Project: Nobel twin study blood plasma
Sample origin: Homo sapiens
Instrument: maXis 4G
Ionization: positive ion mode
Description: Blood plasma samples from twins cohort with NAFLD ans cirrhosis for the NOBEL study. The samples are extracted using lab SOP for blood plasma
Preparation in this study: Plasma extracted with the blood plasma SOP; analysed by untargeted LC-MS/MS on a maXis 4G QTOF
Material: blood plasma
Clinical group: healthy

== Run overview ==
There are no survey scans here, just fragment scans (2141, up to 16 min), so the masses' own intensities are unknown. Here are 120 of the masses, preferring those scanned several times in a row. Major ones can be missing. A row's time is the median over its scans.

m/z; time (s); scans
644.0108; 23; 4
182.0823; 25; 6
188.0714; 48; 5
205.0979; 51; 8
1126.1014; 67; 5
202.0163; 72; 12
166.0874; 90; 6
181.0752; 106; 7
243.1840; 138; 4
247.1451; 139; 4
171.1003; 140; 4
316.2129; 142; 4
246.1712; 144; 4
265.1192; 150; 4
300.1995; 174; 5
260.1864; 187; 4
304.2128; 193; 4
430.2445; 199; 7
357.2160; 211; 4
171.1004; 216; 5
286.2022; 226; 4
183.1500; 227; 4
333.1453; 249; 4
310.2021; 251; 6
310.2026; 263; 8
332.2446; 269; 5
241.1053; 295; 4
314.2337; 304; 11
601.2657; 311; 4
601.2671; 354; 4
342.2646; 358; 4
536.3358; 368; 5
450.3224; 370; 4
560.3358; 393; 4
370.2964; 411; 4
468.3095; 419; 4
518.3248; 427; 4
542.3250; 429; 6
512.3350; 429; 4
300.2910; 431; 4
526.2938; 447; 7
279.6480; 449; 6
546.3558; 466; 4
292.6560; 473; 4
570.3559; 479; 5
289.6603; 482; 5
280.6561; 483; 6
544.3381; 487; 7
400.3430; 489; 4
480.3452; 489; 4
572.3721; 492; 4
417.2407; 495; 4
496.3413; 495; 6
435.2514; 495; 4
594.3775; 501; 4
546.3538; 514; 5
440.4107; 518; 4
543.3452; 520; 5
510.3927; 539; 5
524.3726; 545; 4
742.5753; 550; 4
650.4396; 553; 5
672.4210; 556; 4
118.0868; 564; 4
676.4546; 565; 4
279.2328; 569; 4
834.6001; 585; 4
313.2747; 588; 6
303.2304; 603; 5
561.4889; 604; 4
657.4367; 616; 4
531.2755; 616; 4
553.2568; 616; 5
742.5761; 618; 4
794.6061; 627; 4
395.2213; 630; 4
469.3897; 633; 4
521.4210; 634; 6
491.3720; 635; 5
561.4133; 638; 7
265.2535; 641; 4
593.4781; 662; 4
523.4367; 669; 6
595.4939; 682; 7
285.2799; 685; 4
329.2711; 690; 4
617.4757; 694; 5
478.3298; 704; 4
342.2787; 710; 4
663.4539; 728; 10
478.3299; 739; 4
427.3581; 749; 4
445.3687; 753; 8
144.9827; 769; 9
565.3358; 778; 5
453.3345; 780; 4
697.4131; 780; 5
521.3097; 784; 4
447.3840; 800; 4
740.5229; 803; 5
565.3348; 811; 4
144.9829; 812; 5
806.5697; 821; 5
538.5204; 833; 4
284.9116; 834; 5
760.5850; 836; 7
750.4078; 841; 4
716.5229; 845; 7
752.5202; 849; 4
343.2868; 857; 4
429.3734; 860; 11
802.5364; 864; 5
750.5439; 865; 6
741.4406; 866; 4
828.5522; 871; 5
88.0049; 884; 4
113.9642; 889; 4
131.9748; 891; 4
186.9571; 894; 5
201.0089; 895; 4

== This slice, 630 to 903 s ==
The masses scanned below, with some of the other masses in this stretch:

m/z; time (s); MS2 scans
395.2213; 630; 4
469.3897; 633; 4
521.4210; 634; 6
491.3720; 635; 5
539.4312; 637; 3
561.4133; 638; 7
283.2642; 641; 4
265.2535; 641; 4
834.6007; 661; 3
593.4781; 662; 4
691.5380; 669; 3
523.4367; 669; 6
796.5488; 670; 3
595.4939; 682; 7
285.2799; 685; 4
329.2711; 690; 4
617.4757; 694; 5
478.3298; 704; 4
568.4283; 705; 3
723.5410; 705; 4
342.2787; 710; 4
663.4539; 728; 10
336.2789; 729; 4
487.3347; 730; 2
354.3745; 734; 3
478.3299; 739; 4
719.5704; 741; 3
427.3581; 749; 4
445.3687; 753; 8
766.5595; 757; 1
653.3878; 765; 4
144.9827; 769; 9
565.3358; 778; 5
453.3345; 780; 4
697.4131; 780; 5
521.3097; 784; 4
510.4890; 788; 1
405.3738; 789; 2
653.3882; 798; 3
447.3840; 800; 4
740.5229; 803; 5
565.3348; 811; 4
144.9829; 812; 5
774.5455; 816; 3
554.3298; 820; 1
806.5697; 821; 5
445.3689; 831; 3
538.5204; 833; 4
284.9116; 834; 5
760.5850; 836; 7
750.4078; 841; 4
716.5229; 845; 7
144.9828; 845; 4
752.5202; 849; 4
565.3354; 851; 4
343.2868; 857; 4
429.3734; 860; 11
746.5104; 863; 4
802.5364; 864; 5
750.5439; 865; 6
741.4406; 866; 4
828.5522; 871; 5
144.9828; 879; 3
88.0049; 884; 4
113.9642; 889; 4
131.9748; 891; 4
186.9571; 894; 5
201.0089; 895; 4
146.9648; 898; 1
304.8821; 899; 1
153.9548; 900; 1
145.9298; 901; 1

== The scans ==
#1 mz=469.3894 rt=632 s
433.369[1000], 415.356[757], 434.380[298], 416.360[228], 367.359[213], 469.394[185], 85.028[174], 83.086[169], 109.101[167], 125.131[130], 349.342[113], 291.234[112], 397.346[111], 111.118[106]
Mass differences fit 2 H2O to 433.369. Assigned ions: 433.369 C28H49O3+, 397.346 C28H45O+, 367.359 C24H47O2+, 109.101 C8H13+, 85.028 C4H5O2+, 83.086 C6H11+. Best ion formula, uncertain: C28H53O5+. (p = 0.74)

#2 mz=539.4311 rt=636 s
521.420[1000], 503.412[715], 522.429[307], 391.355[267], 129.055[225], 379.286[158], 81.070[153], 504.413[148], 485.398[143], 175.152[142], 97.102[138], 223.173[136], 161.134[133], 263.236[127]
Mass differences fit H2O to 521.420, 2 H2O to 503.412, 3 H2O to 485.398. Fragment formulas: 521.420 C32H57O5+, 503.412 C32H55O4+. Best ion formula, uncertain: C32H59O6+. (p = 0.69)

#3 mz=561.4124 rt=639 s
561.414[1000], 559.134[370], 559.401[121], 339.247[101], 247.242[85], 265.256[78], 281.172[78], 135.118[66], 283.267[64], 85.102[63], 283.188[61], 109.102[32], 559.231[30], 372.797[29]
Best ion formula, uncertain: C32H58NaO6+. Another ion of the same compound would help confirm this.

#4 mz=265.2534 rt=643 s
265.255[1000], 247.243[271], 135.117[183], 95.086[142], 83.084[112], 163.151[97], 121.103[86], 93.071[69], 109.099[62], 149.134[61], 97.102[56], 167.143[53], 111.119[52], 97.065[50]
Mass differences fit H2O to 247.243. Assigned ions: 247.243 C18H31+, 135.117 C10H15+. The ion is C18H33O+. (p = 1.00) Class: Fatty Acyls.

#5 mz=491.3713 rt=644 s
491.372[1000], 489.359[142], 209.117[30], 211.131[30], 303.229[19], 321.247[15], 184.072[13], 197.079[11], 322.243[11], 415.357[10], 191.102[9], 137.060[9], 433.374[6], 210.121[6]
Fragment formulas: 303.229 C18H32NaO2+, 211.131 C10H20NaO3+, 197.079 C8H14NaO4+, 137.060 C8H9O2+. C28H52NaO5+; most likely C28H52O5 as [M+Na]+. No structure assigned.

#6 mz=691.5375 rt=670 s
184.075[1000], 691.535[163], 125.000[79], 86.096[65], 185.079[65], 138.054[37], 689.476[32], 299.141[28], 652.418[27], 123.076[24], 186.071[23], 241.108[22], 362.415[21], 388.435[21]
Fragment formulas: 184.075 C5H15NO4P+, 125.000 C2H6O4P+, 86.096 C5H12N+. C37H76N2O7P+; most likely C37H75N2O7P as [M+H]+. No structure assigned. (p = 0.75)

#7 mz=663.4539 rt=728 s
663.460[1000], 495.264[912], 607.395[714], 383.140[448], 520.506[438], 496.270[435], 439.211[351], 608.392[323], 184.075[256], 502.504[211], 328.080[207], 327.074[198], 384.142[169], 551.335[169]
Mass differences fit C4H8 to 607.395. The ion is C42H64O4P+.

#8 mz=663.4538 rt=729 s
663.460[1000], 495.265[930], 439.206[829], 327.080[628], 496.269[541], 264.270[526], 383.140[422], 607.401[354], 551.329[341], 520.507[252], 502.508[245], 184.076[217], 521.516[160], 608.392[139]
Fragment formulas: 551.329 C34H48O4P+, 439.206 C26H32O4P+, 383.140 C22H24O4P+. The ion is C42H64O4P+.

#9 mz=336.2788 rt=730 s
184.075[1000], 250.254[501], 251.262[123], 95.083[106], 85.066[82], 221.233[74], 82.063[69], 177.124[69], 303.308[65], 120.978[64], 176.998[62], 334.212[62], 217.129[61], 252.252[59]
Fragments with one fitting formula: 85.066 C5H9O+.

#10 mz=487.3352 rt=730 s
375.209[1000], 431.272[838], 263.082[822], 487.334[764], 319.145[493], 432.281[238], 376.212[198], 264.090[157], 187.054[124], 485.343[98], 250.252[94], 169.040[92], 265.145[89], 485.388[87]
Mass differences fit C4H8 to 431.272. C30H48O3P+; most likely C30H47O3P as [M+H]+. No structure assigned. A better scan would help confirm this. (p = 0.76).
Structure candidates for C30H47O3P [M+H]+, most likely first: CCP(=O)(Oc1ccc(C(C)(C)C)cc1C(C)(C)C)Oc1ccc(C(C)(C)C)cc1C(C)(C)C (in silico) 0.10; bis(2,4-ditert-butylphenyl) ethyl phosphite, CCOP(Oc1ccc(C(C)(C)C)cc1C(C)(C)C)Oc1ccc(C(C)(C)C)cc1C(C)(C)C 0.04; bis(2,4-ditert-butyl-6-methylphenyl) hydrogen phosphite, Cc1cc(C(C)(C)C)cc(C(C)(C)C)c1OP(O)Oc1c(C)cc(C(C)(C)C)cc1C(C)(C)C 0.03; something else 0.83

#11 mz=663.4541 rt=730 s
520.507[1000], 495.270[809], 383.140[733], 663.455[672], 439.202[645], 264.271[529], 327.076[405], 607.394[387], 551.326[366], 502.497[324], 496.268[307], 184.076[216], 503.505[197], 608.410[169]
Mass differences fit C4H8 to 607.394. Fragments: 607.394 C38H56O4P+, 495.270 C30H40O4P+. The ion is C42H64O4P+.

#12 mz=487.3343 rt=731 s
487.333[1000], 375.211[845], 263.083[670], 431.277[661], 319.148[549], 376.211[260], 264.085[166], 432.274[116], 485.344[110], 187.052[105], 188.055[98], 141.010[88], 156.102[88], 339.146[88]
Assigned ions: 375.211 C22H32O3P+, 319.148 C18H24O3P+, 263.083 C14H16O3P+, 187.052 C8H12O3P+. Best ion formula, uncertain: C30H48O3P+. (p = 0.55)

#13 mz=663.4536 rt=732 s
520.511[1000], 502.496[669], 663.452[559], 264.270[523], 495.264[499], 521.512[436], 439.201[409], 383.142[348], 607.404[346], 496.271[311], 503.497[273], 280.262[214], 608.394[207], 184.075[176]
The ion is C42H64O4P+. A better scan would help confirm this. Some main peaks are unassigned, so the spectrum may be mixed.

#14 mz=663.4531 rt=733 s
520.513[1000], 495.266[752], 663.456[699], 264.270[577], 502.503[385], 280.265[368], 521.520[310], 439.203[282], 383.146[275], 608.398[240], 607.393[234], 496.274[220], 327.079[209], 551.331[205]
Mass differences fit C4H8 to 607.393. Assigned product ions: 607.393 C38H56O4P+, 495.266 C30H40O4P+, 439.203 C26H32O4P+, 327.079 C18H16O4P+. C42H64O4P+; most likely C42H63O4P as [M+H]+. No structure assigned. Some main peaks are unassigned, so the spectrum may be mixed.

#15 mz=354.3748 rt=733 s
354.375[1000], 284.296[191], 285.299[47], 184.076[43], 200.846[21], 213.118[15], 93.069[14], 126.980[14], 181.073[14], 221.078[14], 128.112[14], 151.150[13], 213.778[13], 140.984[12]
Assigned product ions: 284.296 C18H38NO+, 151.150 C11H19+. C23H48NO+; most likely C23H47NO as [M+H]+. No structure assigned. (p = 0.77)

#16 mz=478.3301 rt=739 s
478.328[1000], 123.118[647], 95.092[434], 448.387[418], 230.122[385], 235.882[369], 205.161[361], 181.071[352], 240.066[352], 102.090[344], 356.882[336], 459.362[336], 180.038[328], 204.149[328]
Best ion formula, uncertain: C24H49NO6P+. A better scan would help confirm this.

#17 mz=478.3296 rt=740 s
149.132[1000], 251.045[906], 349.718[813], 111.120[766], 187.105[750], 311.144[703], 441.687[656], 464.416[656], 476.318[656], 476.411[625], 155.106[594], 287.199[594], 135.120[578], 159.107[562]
Best ion formula, uncertain: C24H49NO6P+. A better scan would help confirm this.

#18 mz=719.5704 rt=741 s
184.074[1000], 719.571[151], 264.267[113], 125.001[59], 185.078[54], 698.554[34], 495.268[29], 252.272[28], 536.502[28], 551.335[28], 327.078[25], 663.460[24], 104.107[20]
Peaks explained: 184.074 C5H15NO4P+, 125.001 C2H6O4P+. C39H80N2O7P+; most likely C39H79N2O7P as [M+H]+. No structure assigned. (p = 0.87)

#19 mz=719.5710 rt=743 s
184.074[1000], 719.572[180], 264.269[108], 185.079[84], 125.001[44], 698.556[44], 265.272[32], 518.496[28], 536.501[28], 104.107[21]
C39H80N2O7P+; most likely C39H79N2O7P as [M+H]+. No structure assigned. A better scan would help confirm this. (p = 0.71)

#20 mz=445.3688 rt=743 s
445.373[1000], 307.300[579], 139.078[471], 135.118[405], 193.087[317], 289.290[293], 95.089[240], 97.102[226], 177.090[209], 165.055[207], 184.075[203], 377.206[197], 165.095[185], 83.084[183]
Fragments with one fitting formula: 135.118 C10H15+, 97.102 C7H13+.

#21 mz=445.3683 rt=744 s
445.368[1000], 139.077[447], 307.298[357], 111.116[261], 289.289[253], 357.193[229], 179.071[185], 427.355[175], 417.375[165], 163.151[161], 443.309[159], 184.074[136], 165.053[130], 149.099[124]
Mass differences fit CO to 417.375. Fragments with one fitting formula: 111.116 C8H15+.

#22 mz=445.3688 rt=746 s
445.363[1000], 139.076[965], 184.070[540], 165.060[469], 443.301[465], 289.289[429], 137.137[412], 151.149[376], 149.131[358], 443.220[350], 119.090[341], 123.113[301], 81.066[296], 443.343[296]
Fragments with one fitting formula: 151.149 C11H19+.

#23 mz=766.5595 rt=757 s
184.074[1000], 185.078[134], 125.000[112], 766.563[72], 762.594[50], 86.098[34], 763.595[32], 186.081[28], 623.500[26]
Fragment formulas: 184.074 C5H15NO4P+, 125.000 C2H6O4P+. C40H81NO10P+; most likely C40H80NO10P as [M+H]+. No structure assigned. (p = 0.89) Class: Glycerophospholipids.

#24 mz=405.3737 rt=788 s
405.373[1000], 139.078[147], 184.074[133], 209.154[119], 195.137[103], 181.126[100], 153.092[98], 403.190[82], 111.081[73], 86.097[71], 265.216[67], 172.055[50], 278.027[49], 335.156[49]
Fragments with one fitting formula: 86.097 C5H12N+.

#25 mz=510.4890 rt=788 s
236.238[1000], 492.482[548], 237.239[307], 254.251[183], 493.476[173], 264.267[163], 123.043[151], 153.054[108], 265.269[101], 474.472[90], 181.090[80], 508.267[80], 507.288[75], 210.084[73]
Mass differences fit H2O to 492.482. Peaks explained: 492.482 C32H62NO2+, 474.472 C32H60NO+, 236.238 C16H30N+. Probably Cer 32:1;O2, C32H63NO3, as [M+H]+. (p = 0.74)

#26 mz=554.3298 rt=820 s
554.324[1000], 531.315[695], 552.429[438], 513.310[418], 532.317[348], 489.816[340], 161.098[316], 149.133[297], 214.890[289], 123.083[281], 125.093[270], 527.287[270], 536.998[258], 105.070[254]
Fragments with one fitting formula: 149.133 C11H17+, 105.070 C8H9+.

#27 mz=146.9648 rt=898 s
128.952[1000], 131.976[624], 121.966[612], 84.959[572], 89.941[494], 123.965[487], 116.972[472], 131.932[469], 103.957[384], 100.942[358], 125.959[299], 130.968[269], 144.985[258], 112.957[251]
Reads as inorganic or metal-containing ion. (p = 0.65)

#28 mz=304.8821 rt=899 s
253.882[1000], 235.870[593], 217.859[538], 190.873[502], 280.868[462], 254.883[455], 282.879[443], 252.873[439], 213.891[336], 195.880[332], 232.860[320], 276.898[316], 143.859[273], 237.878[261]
Reads as inorganic or metal-containing ion. (p = 0.65)

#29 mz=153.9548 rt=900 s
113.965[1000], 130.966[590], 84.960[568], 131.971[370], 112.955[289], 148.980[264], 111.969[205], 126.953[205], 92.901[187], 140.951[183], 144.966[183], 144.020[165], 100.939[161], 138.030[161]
Reads as inorganic or metal-containing ion. (p = 0.65)

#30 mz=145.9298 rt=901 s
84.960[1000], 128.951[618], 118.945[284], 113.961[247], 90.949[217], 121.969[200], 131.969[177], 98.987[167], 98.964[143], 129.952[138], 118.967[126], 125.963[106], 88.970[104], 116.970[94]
Reads as inorganic or metal-containing ion. (p = 0.65)

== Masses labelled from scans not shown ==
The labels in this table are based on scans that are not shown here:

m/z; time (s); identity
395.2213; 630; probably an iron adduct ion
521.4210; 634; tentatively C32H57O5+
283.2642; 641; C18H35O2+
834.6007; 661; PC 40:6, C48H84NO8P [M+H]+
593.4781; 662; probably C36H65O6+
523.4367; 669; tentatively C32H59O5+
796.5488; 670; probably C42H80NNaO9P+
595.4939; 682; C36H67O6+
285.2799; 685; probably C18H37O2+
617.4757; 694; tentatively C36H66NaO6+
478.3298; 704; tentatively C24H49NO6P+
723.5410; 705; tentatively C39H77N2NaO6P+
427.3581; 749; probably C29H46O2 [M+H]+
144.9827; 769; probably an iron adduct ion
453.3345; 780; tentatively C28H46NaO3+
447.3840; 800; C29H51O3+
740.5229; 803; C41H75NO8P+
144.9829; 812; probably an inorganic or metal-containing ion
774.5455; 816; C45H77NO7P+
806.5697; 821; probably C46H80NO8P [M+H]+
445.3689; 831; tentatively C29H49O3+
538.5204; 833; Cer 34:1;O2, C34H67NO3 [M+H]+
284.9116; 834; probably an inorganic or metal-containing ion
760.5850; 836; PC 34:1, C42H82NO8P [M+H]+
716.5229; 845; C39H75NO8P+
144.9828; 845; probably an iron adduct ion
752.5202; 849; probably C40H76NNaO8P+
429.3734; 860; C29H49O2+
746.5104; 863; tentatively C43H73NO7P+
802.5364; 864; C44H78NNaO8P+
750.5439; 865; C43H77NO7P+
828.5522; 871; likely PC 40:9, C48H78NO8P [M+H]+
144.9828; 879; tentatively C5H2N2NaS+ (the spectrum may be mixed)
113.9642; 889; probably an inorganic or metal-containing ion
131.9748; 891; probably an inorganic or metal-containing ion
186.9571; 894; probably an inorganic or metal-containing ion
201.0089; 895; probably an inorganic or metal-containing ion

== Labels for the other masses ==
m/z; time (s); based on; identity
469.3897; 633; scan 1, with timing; probably [M+H]+ of the molecule that gives 491.3720 (C28H52O5)
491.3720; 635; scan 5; probably C28H52O5 [M+Na]+
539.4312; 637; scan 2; tentatively C32H59O6+
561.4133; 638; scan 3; tentatively C32H58NaO6+
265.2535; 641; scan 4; C18H33O+
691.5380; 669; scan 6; probably C37H75N2O7P [M+H]+
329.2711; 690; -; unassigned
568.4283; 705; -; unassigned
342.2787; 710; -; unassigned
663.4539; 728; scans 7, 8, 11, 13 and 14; probably C42H63O4P [M+H]+ (the spectrum may be mixed)
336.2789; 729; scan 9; unassigned
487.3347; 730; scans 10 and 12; probably C30H47O3P [M+H]+
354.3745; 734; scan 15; probably C23H47NO [M+H]+
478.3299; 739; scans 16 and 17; tentatively C24H49NO6P+
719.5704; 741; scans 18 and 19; probably C39H79N2O7P [M+H]+
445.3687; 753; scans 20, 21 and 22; unassigned
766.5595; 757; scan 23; probably C40H80NO10P [M+H]+
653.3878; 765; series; probably a PEG-type polymer or detergent, one of a series with steps of C2H4O
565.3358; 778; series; probably a PEG-type polymer or detergent, one of a series with steps of C2H4O
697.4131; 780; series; probably a PEG-type polymer or detergent, one of a series with steps of C2H4O
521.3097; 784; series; probably a PEG-type polymer or detergent, one of a series with steps of C2H4O
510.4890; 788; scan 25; likely Cer 32:1;O2, C32H63NO3 [M+H]+
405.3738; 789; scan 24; unassigned
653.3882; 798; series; probably a PEG-type polymer or detergent, one of a series with steps of C2H4O
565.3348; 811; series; probably a PEG-type polymer or detergent, one of a series with steps of C2H4O
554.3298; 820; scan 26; unassigned
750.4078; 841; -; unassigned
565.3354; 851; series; probably a PEG-type polymer or detergent, one of a series with steps of C2H4O
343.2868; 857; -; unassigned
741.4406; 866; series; probably a PEG-type polymer or detergent, one of a series with steps of C2H4O
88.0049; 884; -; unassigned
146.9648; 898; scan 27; probably an inorganic or metal-containing ion
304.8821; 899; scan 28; probably an inorganic or metal-containing ion
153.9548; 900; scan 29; probably an inorganic or metal-containing ion
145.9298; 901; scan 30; probably an inorganic or metal-containing ion

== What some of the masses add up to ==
- At 635 s, 2 masses probably come from one molecule, C28H52O5: 491.3720 [M+Na]+ and 469.3897 [M+H]+.